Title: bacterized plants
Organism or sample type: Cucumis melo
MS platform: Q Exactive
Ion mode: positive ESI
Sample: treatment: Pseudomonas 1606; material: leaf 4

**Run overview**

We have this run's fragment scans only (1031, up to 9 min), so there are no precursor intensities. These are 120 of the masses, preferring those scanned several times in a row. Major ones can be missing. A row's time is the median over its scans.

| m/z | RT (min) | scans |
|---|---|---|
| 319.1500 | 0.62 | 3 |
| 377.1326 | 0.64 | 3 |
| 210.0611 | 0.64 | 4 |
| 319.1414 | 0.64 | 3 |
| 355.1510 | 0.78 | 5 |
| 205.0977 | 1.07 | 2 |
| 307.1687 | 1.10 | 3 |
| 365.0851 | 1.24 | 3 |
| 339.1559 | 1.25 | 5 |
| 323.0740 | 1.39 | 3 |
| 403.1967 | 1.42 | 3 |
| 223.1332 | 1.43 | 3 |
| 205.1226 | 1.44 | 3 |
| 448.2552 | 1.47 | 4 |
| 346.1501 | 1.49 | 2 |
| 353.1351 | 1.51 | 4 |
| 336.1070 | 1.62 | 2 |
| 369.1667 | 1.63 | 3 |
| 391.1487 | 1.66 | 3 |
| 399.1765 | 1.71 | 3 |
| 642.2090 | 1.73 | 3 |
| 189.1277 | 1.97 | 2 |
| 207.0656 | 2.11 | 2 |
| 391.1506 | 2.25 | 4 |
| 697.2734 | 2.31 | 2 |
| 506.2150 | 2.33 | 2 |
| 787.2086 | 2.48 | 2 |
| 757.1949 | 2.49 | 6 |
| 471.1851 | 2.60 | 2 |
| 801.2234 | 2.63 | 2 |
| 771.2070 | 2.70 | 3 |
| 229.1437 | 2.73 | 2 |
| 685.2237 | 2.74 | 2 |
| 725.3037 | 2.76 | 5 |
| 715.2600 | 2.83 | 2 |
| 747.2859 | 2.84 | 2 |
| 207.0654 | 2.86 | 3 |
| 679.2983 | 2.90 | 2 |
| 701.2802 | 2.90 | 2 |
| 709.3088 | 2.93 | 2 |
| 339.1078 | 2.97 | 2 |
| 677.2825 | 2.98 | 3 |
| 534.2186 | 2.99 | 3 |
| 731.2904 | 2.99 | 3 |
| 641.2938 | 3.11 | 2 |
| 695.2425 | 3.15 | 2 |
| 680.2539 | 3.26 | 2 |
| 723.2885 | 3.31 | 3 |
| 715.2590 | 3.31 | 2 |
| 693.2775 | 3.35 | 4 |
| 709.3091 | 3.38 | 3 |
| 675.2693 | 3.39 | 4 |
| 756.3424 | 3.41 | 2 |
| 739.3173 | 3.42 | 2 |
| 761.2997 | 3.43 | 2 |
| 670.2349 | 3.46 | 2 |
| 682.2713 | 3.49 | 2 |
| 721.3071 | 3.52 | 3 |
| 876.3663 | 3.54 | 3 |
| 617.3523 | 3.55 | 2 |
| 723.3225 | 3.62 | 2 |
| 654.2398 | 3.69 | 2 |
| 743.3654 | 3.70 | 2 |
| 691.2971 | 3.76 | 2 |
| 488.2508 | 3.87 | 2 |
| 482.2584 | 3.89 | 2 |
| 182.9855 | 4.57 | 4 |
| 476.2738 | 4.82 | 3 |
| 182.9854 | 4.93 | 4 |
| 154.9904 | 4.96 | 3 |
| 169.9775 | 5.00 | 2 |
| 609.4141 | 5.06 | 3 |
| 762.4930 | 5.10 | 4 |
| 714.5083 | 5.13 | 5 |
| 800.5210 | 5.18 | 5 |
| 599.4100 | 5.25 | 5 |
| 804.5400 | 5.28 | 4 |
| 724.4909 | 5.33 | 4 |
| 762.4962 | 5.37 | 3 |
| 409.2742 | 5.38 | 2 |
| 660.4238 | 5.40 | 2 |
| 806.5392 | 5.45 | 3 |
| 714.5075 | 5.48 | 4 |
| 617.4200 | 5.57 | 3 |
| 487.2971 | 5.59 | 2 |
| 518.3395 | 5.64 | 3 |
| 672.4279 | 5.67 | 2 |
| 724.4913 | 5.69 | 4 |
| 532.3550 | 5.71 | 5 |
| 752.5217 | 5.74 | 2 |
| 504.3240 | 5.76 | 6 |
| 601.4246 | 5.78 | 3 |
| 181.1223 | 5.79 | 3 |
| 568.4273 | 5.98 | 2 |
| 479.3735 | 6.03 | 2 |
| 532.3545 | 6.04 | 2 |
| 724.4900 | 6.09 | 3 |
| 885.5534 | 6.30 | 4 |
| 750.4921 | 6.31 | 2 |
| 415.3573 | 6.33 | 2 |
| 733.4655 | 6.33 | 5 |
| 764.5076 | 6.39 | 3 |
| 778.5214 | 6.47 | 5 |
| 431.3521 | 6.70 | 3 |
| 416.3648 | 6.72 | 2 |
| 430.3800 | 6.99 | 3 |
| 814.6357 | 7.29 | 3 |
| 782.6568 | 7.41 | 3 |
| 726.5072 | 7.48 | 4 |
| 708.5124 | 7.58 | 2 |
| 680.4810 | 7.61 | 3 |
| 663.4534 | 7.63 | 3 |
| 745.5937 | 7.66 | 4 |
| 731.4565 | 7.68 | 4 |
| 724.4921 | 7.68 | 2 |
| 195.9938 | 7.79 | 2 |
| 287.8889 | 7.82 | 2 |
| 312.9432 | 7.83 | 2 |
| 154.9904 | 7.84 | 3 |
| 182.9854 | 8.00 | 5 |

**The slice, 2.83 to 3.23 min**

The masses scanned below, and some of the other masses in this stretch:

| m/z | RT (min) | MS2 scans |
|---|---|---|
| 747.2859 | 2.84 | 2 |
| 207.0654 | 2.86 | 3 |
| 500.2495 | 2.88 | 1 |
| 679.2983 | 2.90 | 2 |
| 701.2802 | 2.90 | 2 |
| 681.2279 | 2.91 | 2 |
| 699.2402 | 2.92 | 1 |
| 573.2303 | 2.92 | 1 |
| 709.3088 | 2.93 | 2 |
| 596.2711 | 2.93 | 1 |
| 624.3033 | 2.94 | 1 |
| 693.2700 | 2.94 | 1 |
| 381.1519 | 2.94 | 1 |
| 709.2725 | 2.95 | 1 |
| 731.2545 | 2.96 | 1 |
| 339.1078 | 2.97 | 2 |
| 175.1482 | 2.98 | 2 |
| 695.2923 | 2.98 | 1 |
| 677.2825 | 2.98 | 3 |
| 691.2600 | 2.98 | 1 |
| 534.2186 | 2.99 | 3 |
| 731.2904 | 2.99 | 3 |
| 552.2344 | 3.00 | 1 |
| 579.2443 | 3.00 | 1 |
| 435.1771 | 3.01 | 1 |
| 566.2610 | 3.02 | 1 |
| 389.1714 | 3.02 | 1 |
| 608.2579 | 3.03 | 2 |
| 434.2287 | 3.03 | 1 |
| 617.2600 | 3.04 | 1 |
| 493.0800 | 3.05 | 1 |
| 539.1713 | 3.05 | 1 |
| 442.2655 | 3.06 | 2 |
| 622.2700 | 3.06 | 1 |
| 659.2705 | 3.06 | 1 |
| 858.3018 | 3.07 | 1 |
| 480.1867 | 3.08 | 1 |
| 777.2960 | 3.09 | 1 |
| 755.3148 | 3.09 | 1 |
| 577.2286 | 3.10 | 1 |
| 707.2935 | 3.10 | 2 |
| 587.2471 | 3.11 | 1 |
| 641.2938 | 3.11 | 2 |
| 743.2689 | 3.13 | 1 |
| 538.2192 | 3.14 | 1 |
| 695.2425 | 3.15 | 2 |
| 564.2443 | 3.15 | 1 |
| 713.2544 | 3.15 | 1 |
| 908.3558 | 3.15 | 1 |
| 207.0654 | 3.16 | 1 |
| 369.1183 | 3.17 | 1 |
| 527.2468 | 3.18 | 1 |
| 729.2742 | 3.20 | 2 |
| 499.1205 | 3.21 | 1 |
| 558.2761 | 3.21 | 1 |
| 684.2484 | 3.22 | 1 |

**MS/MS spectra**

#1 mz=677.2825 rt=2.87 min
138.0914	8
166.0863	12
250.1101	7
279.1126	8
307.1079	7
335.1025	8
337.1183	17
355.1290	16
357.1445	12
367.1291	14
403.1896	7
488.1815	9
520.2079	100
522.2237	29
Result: C35H41N4O10+; most likely C35H40N4O10 as [M+H]+. No structure assigned. Confidence 0.92. Class: Tetrapyrroles and derivatives.
Fragment ions: 522.2237 = C28H32N3O7+; 520.2079 = C28H30N3O7+; 488.1815 = C27H26N3O6+; 403.1896 = C26H27O4+; 367.1291 = C20H19N2O5+; 357.1445 = C19H21N2O5+; 355.1290 = C19H19N2O5+; 337.1183 = C19H17N2O4+; 335.1025 = C19H15N2O4+; 307.1079 = C18H15N2O3+; 279.1126 = C17H15N2O2+; 166.0863 = C9H12NO2+; 138.0914 = C8H12NO+

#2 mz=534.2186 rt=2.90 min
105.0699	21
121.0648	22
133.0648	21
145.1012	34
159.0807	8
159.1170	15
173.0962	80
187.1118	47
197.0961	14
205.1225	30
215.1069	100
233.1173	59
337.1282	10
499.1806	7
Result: C23H36NO13+; most likely C23H32O13 as [M+NH4]+. No structure assigned. Confidence 1.00.
Fragment ions: 499.1806 = C23H31O12+ (loss of H2O + NH3); 337.1282 = C17H21O7+; 233.1173 = C14H17O3+; 215.1069 = C14H15O2+; 205.1225 = C13H17O2+; 197.0961 = C14H13O+; 187.1118 = C13H15O+; 173.0962 = C12H13O+; 159.1170 = C12H15+; 159.0807 = C11H11O+; 145.1012 = C11H13+; 133.0648 = C9H9O+; 121.0648 = C8H9O+; 105.0699 = C8H9+

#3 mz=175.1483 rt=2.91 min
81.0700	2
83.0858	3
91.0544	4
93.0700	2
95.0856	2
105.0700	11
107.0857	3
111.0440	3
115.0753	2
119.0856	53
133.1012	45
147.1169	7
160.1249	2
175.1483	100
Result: Ion formula C13H19+; adduct and structure open. Confidence 1.00.
Chance of each structure for C13H20O [M+H-H2O]+: 2,5,5-trimethyl-1,3,6,7-tetrahydronaphthalen-2-ol, CC1(O)CC=C2C(=CCCC2(C)C)C1, p=12%; CC1=CC2=CC(O)CC(C)(C)C2CC1 (in silico), p=3%; not listed, p=85%
Fragment ions: 175.1483 = precursor; 147.1169 = C11H15+ (loss of C2H4); 133.1012 = C10H13+ (loss of C3H6); 119.0856 = C9H11+ (loss of C4H8); 107.0857 = C8H11+ (loss of C5H8); 105.0700 = C8H9+ (loss of C5H10); 95.0856 = C7H11+ (loss of C6H8); 91.0544 = C7H7+ (loss of C6H12); 83.0858 = C6H11+ (loss of C7H8); 81.0700 = C6H9+ (loss of C7H10)

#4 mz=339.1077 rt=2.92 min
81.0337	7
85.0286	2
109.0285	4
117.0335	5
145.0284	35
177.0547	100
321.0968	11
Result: Ion formula C16H19O8+; adduct and structure open. Confidence 1.00.
Fragment ions: 321.0968 = C16H17O7+ (loss of H2O); 177.0547 = C10H9O3+; 145.0284 = C9H5O2+; 117.0335 = C8H5O+; 81.0337 = C5H5O+

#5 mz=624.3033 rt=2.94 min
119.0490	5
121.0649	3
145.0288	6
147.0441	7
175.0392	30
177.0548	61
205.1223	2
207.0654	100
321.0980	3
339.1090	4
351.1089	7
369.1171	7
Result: Candidate ion formulas, none certain: C31H46NO12+, score 0.35.

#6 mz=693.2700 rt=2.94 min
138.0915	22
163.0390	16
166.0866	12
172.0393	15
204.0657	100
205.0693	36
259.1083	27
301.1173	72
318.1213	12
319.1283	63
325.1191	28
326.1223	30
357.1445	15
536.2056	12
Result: Small ions: 166.0866 C9H12NO2+, 138.0915 C8H12NO+.

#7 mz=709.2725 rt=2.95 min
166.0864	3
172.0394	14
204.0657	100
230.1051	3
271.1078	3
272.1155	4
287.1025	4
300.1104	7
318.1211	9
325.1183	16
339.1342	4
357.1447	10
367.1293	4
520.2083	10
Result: Best ion formula, uncertain: C35H41N4O12+. Confidence 0.58.
Chance of each structure for C35H40N4O12 [M+H]+: COC(=O)C1C(=O)c2c([nH]c(Cc3[nH]c(C=O)c(C)c3CCO)c2C)C1c1[nH]c(CC2NC(=O)C(C(O)CO)=C2C(=O)O)c(C)c1CCC(=O)O (in silico), p=12%; not listed, p=88%
Fragment ions: 520.2083 = C28H30N3O7+; 367.1293 = C20H19N2O5+; 357.1447 = C19H21N2O5+; 325.1183 = C18H17N2O4+; 204.0657 = C11H10NO3+; 172.0394 = C10H6NO2+

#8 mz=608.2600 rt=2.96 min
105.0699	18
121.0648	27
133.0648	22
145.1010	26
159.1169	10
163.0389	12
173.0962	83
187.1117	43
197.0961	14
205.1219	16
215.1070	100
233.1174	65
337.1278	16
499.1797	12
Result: Small ions: 159.1169 C12H15+, 145.1010 C11H13+, 121.0648 C8H9O+, 105.0699 C8H9+.

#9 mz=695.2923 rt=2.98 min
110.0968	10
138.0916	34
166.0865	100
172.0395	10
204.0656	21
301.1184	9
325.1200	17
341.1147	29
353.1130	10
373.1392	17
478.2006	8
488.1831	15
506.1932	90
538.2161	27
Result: C35H43N4O11+; most likely C35H42N4O11 as [M+H]+. No structure assigned. Confidence 0.92. Class: Tetrapyrroles and derivatives.
Fragment ions: 538.2161 = C25H34N2O11+•; 506.1932 = C27H28N3O7+; 488.1831 = C27H26N3O6+; 373.1392 = C19H21N2O6+; 353.1130 = C19H17N2O5+; 341.1147 = C18H17N2O5+; 325.1200 = C21H15N3O+•; 301.1184 = C16H17N2O4+; 204.0656 = C11H10NO3+; 172.0395 = C10H6NO2+; 166.0865 = C9H12NO2+; 138.0916 = C8H12NO+; 110.0968 = C7H12N+

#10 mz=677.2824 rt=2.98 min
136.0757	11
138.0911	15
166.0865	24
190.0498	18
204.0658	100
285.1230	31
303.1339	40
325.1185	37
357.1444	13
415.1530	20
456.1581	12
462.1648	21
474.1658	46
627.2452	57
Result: C35H41N4O10+; most likely C35H40N4O10 as [M+H]+. No structure assigned. Confidence 0.99. Class: Tetrapyrroles and derivatives.
Fragment ions: 627.2452 = C34H35N4O8+; 474.1658 = C26H24N3O6+; 462.1648 = C25H24N3O6+; 456.1581 = C28H24O6+•; 357.1444 = C19H21N2O5+; 325.1185 = C18H17N2O4+; 303.1339 = C16H19N2O4+; 285.1230 = C16H17N2O3+; 204.0658 = C11H10NO3+; 190.0498 = C10H8NO3+; 166.0865 = C9H12NO2+; 138.0911 = C8H12NO+; 136.0757 = C8H10NO+

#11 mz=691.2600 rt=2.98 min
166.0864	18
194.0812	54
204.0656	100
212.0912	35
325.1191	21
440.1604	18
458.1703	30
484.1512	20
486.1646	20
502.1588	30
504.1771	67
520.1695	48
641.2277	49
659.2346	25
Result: Losses from the precursor: CH4O to 659.2346.

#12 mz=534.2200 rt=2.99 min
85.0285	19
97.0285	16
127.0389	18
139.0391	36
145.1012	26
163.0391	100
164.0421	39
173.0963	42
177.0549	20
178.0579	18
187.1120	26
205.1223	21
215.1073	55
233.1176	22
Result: C23H36NO13+; most likely C23H32O13 as [M+NH4]+. No structure assigned. Confidence 0.77.
Fragment ions: 233.1176 = C14H17O3+; 215.1073 = C14H15O2+; 205.1223 = C13H17O2+; 187.1120 = C13H15O+; 177.0549 = C10H9O3+; 173.0963 = C12H13O+; 163.0391 = C9H7O3+; 145.1012 = C11H13+; 139.0391 = C7H7O3+; 127.0389 = C6H7O3+; 97.0285 = C5H5O2+; 85.0285 = C4H5O2+

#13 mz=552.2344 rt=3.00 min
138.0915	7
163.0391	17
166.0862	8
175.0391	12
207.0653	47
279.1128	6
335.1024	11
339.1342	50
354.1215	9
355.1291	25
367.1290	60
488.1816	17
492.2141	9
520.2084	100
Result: C29H34N3O8+; most likely C29H33N3O8 as [M+H]+. No structure assigned. Confidence 0.87. Class: Tetrapyrroles and derivatives.
Fragment ions: 520.2084 = C28H30N3O7+ (loss of CH4O); 492.2141 = C27H30N3O6+ (loss of C2H4O2); 488.1816 = C27H26N3O6+; 367.1290 = C20H19N2O5+; 355.1291 = C19H19N2O5+; 339.1342 = C19H19N2O4+; 335.1024 = C19H15N2O4+; 279.1128 = C17H15N2O2+; 207.0653 = C11H11O4+; 175.0391 = C10H7O3+; 166.0862 = C9H12NO2+; 163.0391 = C9H7O3+; 138.0915 = C8H12NO+

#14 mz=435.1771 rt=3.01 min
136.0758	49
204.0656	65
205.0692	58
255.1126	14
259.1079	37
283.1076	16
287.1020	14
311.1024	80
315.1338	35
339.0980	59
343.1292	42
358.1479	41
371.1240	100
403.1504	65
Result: C21H27N2O8+; most likely C21H26N2O8 as [M+H]+. No structure assigned. Confidence 0.79.
Fragment ions: 403.1504 = C20H23N2O7+ (loss of CH4O); 371.1240 = C19H19N2O6+; 343.1292 = C18H19N2O5+ (loss of C3H8O3); 339.0980 = C18H15N2O5+; 315.1338 = C17H19N2O4+; 287.1020 = C15H15N2O4+; 283.1076 = C16H15N2O3+; 259.1079 = C14H15N2O3+; 255.1126 = C15H15N2O2+; 204.0656 = C11H10NO3+; 136.0758 = C8H10NO+

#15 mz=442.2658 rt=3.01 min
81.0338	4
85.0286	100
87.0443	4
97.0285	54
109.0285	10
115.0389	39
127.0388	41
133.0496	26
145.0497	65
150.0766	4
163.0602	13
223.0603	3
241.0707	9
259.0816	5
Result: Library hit: 2-octoxy-6-[[(2S,3R,4S,5R)-3,4,5-trihydroxyoxan-2-yl]oxymethyl]oxane-3,4,5-triol; C19H36O10; [M+NH4]+; CCCCCCCCOC1OC(COC2OCC(O)C(O)C2O)C(O)C(O)C1O. A positional isomer or stereoisomer could give the same spectrum.
Fragment ions: 241.0707 = C11H13O6+; 223.0603 = C11H11O5+; 163.0602 = C6H11O5+; 150.0766 = C5H12NO4+; 145.0497 = C6H9O4+; 133.0496 = C5H9O4+; 127.0388 = C6H7O3+; 115.0389 = C5H7O3+; 109.0285 = C6H5O2+; 97.0285 = C5H5O2+; 87.0443 = C4H7O2+; 85.0286 = C4H5O2+

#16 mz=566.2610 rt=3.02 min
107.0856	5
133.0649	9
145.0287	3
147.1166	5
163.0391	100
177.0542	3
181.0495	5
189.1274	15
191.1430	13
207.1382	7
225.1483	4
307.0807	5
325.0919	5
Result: [M+NH4]+ of C28H36O11; a weak lead is CC(=O)C=CC1=C(C)C(O)C(OC2OC(COC(=O)C=Cc3ccc(O)c(O)c3)C(O)C(O)C2O)CC1(C)C or something close to it. Confidence 0.51.
Chance of each structure for C28H36O11 [M+NH4]+: CC(=O)C=CC1=C(C)C(O)C(OC2OC(COC(=O)C=Cc3ccc(O)c(O)c3)C(O)C(O)C2O)CC1(C)C, p=27%; CC1=CC(=O)CC(C)(C)C1(O)C=CC(C)OC1OC(COC(=O)C=Cc2ccc(O)c(O)c2)C(O)C(O)C1O, p=25%; not listed, p=48%
Fragment ions: 325.0919 = C15H17O8+; 307.0807 = C15H15O7+; 225.1483 = C13H21O3+; 207.1382 = C13H19O2+; 191.1430 = C13H19O+; 189.1274 = C13H17O+; 181.0495 = C9H9O4+; 163.0391 = C9H7O3+; 147.1166 = C11H15+; 133.0649 = C9H9O+; 107.0856 = C8H11+

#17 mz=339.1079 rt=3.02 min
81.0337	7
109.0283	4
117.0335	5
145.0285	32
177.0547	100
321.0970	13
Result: Ion formula C16H19O8+; adduct and structure open. Confidence 1.00. Class: Cinnamic acids and derivatives.
Fragment ions: 321.0970 = C16H17O7+ (loss of H2O); 177.0547 = C10H9O3+; 145.0285 = C9H5O2+; 117.0335 = C8H5O+; 109.0283 = C6H5O2+; 81.0337 = C5H5O+

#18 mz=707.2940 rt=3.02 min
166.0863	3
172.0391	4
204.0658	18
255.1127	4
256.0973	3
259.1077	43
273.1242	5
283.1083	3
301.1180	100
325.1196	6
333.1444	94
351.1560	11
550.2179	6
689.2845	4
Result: Best ion formula, uncertain: C36H43N4O11+. A better scan would help confirm this. Confidence 0.75.
Fragment ions: 689.2845 = C36H41N4O10+ (loss of H2O); 550.2179 = C29H32N3O8+; 351.1560 = C17H23N2O6+; 333.1444 = C17H21N2O5+; 325.1196 = C18H17N2O4+; 301.1180 = C16H17N2O4+; 273.1242 = C15H17N2O3+; 259.1077 = C14H15N2O3+; 204.0658 = C11H10NO3+; 172.0391 = C10H6NO2+

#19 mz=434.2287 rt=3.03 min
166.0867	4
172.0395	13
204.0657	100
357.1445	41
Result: Best ion formula, uncertain: C22H32N3O6+. Confidence 0.80.
Fragment ions: 357.1445 = C19H21N2O5+; 204.0657 = C11H10NO3+; 172.0395 = C10H6NO2+

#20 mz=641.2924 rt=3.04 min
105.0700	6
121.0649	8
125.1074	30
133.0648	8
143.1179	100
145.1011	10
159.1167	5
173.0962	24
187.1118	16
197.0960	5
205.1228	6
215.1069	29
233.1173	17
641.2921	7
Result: Small ions: 145.1011 C11H13+, 143.1179 C7H15N2O+, 125.1074 C7H13N2+, 121.0649 C8H9O+, 105.0700 C8H9+. Candidate ion formulas, none certain: C30H45N2O13+, score 0.44.

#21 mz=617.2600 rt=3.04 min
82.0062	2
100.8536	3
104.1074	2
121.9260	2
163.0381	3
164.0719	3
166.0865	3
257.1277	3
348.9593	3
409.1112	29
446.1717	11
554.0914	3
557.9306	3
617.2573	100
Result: C30H42NaO12+; most likely C30H42O12 as [M+Na]+. No structure assigned. A better scan would help confirm this. Confidence 0.72.
Fragment ions: 617.2573 = precursor; 446.1717 = C27H26O6+•; 409.1112 = C17H22NaO10+; 163.0381 = C9H7O3+

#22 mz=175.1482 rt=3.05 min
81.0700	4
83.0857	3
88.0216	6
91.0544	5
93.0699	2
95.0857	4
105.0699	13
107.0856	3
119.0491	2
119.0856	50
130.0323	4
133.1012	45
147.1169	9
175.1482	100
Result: Ion formula C13H19+; adduct and structure open. Confidence 1.00.
Chance of each structure for C13H20O [M+H-H2O]+: 2,5,5-trimethyl-1,3,6,7-tetrahydronaphthalen-2-ol, CC1(O)CC=C2C(=CCCC2(C)C)C1, p=12%; CC1=CC2=CC(O)CC(C)(C)C2CC1 (in silico), p=3%; not listed, p=85%
Fragment ions: 175.1482 = precursor; 147.1169 = C11H15+ (loss of C2H4); 133.1012 = C10H13+ (loss of C3H6); 119.0856 = C9H11+ (loss of C4H8); 107.0856 = C8H11+ (loss of C5H8); 105.0699 = C8H9+ (loss of C5H10); 95.0857 = C7H11+ (loss of C6H8); 93.0699 = C7H9+ (loss of C6H10); 91.0544 = C7H7+ (loss of C6H12); 83.0857 = C6H11+ (loss of C7H8); 81.0700 = C6H9+ (loss of C7H10)

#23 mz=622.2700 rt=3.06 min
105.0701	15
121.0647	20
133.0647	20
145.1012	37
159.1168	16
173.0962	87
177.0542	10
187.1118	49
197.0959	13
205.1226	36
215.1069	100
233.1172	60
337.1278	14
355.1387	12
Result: Best ion formula, uncertain: C27H44NO15+. Confidence 0.51.
Fragment ions: 355.1387 = C17H23O8+; 337.1278 = C17H21O7+; 233.1172 = C14H17O3+; 215.1069 = C14H15O2+; 205.1226 = C13H17O2+; 197.0959 = C14H13O+; 187.1118 = C13H15O+; 177.0542 = C10H9O3+; 173.0962 = C12H13O+; 159.1168 = C12H15+; 145.1012 = C11H13+; 133.0647 = C9H9O+; 121.0647 = C8H9O+; 105.0701 = C8H9+

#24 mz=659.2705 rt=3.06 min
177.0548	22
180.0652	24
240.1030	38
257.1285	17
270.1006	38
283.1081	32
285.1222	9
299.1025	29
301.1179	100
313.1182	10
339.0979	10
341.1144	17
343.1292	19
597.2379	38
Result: Best ion formula, uncertain: C35H39N4O9+. Another ion of the same compound would help confirm this. Confidence 0.67.
Fragment ions: 343.1292 = C18H19N2O5+; 341.1144 = C18H17N2O5+; 339.0979 = C18H15N2O5+; 313.1182 = C17H17N2O4+; 301.1179 = C16H17N2O4+; 299.1025 = C16H15N2O4+; 283.1081 = C16H15N2O3+; 270.1006 = C15H14N2O3+•; 257.1285 = C15H17N2O2+; 240.1030 = C15H14NO2+; 180.0652 = C9H10NO3+; 177.0548 = C10H9O3+

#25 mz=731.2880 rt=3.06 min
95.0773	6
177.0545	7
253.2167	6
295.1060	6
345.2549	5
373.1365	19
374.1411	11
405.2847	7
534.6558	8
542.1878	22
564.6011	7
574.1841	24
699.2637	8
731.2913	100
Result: Candidate ion formulas, none certain: C32H47N2O17+, score 0.08.

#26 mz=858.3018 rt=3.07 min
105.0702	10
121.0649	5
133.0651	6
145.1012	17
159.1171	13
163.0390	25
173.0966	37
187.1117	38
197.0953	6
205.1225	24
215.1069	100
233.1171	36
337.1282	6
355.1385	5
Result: Best ion formula, uncertain: C38H52NO21+. Confidence 0.73.
Fragment ions: 355.1385 = C17H23O8+; 337.1282 = C17H21O7+; 233.1171 = C14H17O3+; 215.1069 = C14H15O2+; 205.1225 = C13H17O2+; 197.0953 = C14H13O+; 187.1117 = C13H15O+; 173.0966 = C12H13O+; 163.0390 = C9H7O3+; 159.1171 = C12H15+; 145.1012 = C11H13+; 133.0651 = C9H9O+; 121.0649 = C8H9O+; 105.0702 = C8H9+

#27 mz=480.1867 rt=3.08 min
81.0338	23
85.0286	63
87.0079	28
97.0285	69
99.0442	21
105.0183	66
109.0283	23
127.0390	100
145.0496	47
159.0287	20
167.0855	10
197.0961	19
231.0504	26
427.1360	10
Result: C23H30NO10+; most likely C23H26O10 as [M+NH4]+. No structure assigned. Confidence 0.97.
Chance of each structure for C23H26O10 [M+NH4]+: O=C(O)CC(=O)OCC1OC(OC(c2ccccc2)C(O)c2ccccc2)C(O)C(O)C1O (in silico), p=16%; not listed, p=84%
Fragment ions: 231.0504 = C9H11O7+; 197.0961 = C14H13O+; 167.0855 = C13H11+; 159.0287 = C6H7O5+; 145.0496 = C6H9O4+; 127.0390 = C6H7O3+; 109.0283 = C6H5O2+; 105.0183 = C3H5O4+; 99.0442 = C5H7O2+; 97.0285 = C5H5O2+; 87.0079 = C3H3O3+; 85.0286 = C4H5O2+; 81.0338 = C5H5O+

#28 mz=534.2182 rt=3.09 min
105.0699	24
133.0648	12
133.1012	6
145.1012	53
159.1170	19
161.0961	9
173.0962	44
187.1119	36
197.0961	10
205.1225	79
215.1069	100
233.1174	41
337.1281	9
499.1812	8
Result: C23H36NO13+; most likely C23H32O13 as [M+NH4]+. No structure assigned. Confidence 0.99.
Fragment ions: 499.1812 = C23H31O12+ (loss of H2O + NH3); 337.1281 = C17H21O7+; 233.1174 = C14H17O3+; 215.1069 = C14H15O2+; 205.1225 = C13H17O2+; 197.0961 = C14H13O+; 187.1119 = C13H15O+; 173.0962 = C12H13O+; 161.0961 = C11H13O+; 159.1170 = C12H15+; 145.1012 = C11H13+; 133.1012 = C10H13+; 133.0648 = C9H9O+; 105.0699 = C8H9+

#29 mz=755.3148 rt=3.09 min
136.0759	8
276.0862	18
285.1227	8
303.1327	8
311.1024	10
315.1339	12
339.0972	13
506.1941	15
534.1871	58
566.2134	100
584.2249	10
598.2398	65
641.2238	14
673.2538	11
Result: Small ions: 136.0759 C8H10NO+.

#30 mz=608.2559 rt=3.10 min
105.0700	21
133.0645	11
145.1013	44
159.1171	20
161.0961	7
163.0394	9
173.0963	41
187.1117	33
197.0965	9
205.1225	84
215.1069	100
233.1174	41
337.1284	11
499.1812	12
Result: Best ion formula, uncertain: C26H42NO15+. Confidence 0.68.
Fragment ions: 499.1812 = C23H31O12+; 337.1284 = C17H21O7+; 233.1174 = C14H17O3+; 215.1069 = C14H15O2+; 205.1225 = C13H17O2+; 197.0965 = C14H13O+; 187.1117 = C13H15O+; 173.0963 = C12H13O+; 163.0394 = C9H7O3+; 161.0961 = C11H13O+; 159.1171 = C12H15+; 145.1013 = C11H13+; 133.0645 = C9H9O+; 105.0700 = C8H9+

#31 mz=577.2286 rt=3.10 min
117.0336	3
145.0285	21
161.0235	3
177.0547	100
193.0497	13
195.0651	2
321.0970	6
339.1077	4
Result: Best ion formula, uncertain: C29H37O12+. Confidence 0.87.
Fragment ions: 321.0970 = C16H17O7+; 193.0497 = C10H9O4+; 177.0547 = C10H9O3+; 145.0285 = C9H5O2+

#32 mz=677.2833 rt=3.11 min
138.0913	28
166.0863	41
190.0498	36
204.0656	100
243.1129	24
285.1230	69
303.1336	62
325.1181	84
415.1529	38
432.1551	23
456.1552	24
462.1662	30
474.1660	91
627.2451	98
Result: C35H41N4O10+; most likely C35H40N4O10 as [M+H]+. No structure assigned. Confidence 0.99. Class: Tetrapyrroles and derivatives.
Fragment ions: 627.2451 = C34H35N4O8+; 474.1660 = C26H24N3O6+; 462.1662 = C25H24N3O6+; 456.1552 = C26H22N3O5+; 432.1551 = C24H22N3O5+; 325.1181 = C18H17N2O4+; 303.1336 = C16H19N2O4+; 285.1230 = C16H17N2O3+; 243.1129 = C14H15N2O2+; 204.0656 = C11H10NO3+; 190.0498 = C10H8NO3+; 166.0863 = C9H12NO2+; 138.0913 = C8H12NO+

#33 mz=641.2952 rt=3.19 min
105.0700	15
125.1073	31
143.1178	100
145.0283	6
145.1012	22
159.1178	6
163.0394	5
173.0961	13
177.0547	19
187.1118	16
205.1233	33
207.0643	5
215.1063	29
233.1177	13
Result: Small ions: 145.1012 C11H13+, 143.1178 C7H15N2O+, 125.1073 C7H13N2+, 105.0700 C8H9+.

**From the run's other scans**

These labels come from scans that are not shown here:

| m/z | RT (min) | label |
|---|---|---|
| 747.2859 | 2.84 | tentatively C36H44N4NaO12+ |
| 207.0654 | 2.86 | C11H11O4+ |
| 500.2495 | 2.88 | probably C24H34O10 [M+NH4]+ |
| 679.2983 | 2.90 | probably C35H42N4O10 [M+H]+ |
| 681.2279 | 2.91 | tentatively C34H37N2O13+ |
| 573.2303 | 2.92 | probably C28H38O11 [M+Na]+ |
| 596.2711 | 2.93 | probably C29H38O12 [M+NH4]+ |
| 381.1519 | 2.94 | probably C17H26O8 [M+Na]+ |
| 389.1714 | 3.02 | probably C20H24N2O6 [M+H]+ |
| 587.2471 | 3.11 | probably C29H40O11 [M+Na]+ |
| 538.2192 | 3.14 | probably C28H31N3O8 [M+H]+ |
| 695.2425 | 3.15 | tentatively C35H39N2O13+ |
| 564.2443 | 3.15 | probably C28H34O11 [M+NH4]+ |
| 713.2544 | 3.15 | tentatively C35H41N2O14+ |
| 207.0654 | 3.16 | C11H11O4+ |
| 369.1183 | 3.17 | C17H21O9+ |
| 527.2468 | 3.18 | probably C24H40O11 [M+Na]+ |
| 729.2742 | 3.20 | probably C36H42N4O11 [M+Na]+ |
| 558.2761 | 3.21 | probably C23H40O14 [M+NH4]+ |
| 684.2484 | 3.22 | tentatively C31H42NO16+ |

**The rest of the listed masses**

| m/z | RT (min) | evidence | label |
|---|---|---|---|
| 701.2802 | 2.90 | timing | probably [M+Na]+ of the molecule that gives 679.2983 (C35H42N4O10) |
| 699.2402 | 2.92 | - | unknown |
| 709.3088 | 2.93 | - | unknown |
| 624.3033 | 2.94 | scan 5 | unknown |
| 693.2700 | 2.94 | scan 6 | unknown |
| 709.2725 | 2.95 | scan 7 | tentatively C35H41N4O12+ |
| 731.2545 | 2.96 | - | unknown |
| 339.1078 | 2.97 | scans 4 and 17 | C16H19O8+ |
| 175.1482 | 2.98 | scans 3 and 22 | C13H19+ |
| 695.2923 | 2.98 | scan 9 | probably C35H42N4O11 [M+H]+ |
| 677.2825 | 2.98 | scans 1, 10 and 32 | probably C35H40N4O10 [M+H]+ |
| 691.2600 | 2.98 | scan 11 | unknown |
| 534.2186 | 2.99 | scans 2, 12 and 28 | probably C23H32O13 [M+NH4]+ |
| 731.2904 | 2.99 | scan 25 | unknown |
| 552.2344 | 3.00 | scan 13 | probably C29H33N3O8 [M+H]+ |
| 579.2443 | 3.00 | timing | probably [M+H]+ of the molecule that gives 596.2711 (C29H38O12) |
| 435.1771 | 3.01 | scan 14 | probably C21H26N2O8 [M+H]+ |
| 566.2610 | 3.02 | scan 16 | tentatively CC(=O)C=CC1=C(C)C(O)C(OC2OC(COC(=O)C=Cc3ccc(O)c(O)c3)C(O)C(O)C2O)CC1(C)C or an isomer, C28H36O11 [M+NH4]+ |
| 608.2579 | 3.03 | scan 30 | tentatively C26H42NO15+ |
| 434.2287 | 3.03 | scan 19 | tentatively C22H32N3O6+ |
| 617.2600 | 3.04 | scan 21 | probably C30H42O12 [M+Na]+ |
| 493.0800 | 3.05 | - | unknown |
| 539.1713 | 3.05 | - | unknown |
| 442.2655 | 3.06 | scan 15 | putatively 2-octoxy-6-[[(2S,3R,4S,5R)-3,4,5-trihydroxyoxan-2-yl]oxymethyl]oxane-3,4,5-triol or an isomer, C19H36O10 [M+NH4]+ |
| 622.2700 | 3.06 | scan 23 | tentatively C27H44NO15+ |
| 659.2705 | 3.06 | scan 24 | tentatively C35H39N4O9+ |
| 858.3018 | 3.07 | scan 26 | tentatively C38H52NO21+ |
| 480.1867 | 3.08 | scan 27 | probably C23H26O10 [M+NH4]+ |
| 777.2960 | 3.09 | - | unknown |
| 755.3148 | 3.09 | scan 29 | unknown |
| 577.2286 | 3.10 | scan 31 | tentatively C29H37O12+ |
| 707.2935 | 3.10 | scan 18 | tentatively C36H43N4O11+ |
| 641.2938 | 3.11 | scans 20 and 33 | unknown |
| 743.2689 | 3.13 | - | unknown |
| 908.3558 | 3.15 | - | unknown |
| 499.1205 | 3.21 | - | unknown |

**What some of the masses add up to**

- At 2.90 min, 2 masses probably come from one molecule, C35H42N4O10: 679.2983 [M+H]+ and 701.2802 [M+Na]+.
- At 2.93 min, 2 masses probably come from one molecule, C29H38O12: 596.2711 [M+NH4]+ and 579.2443 [M+H]+.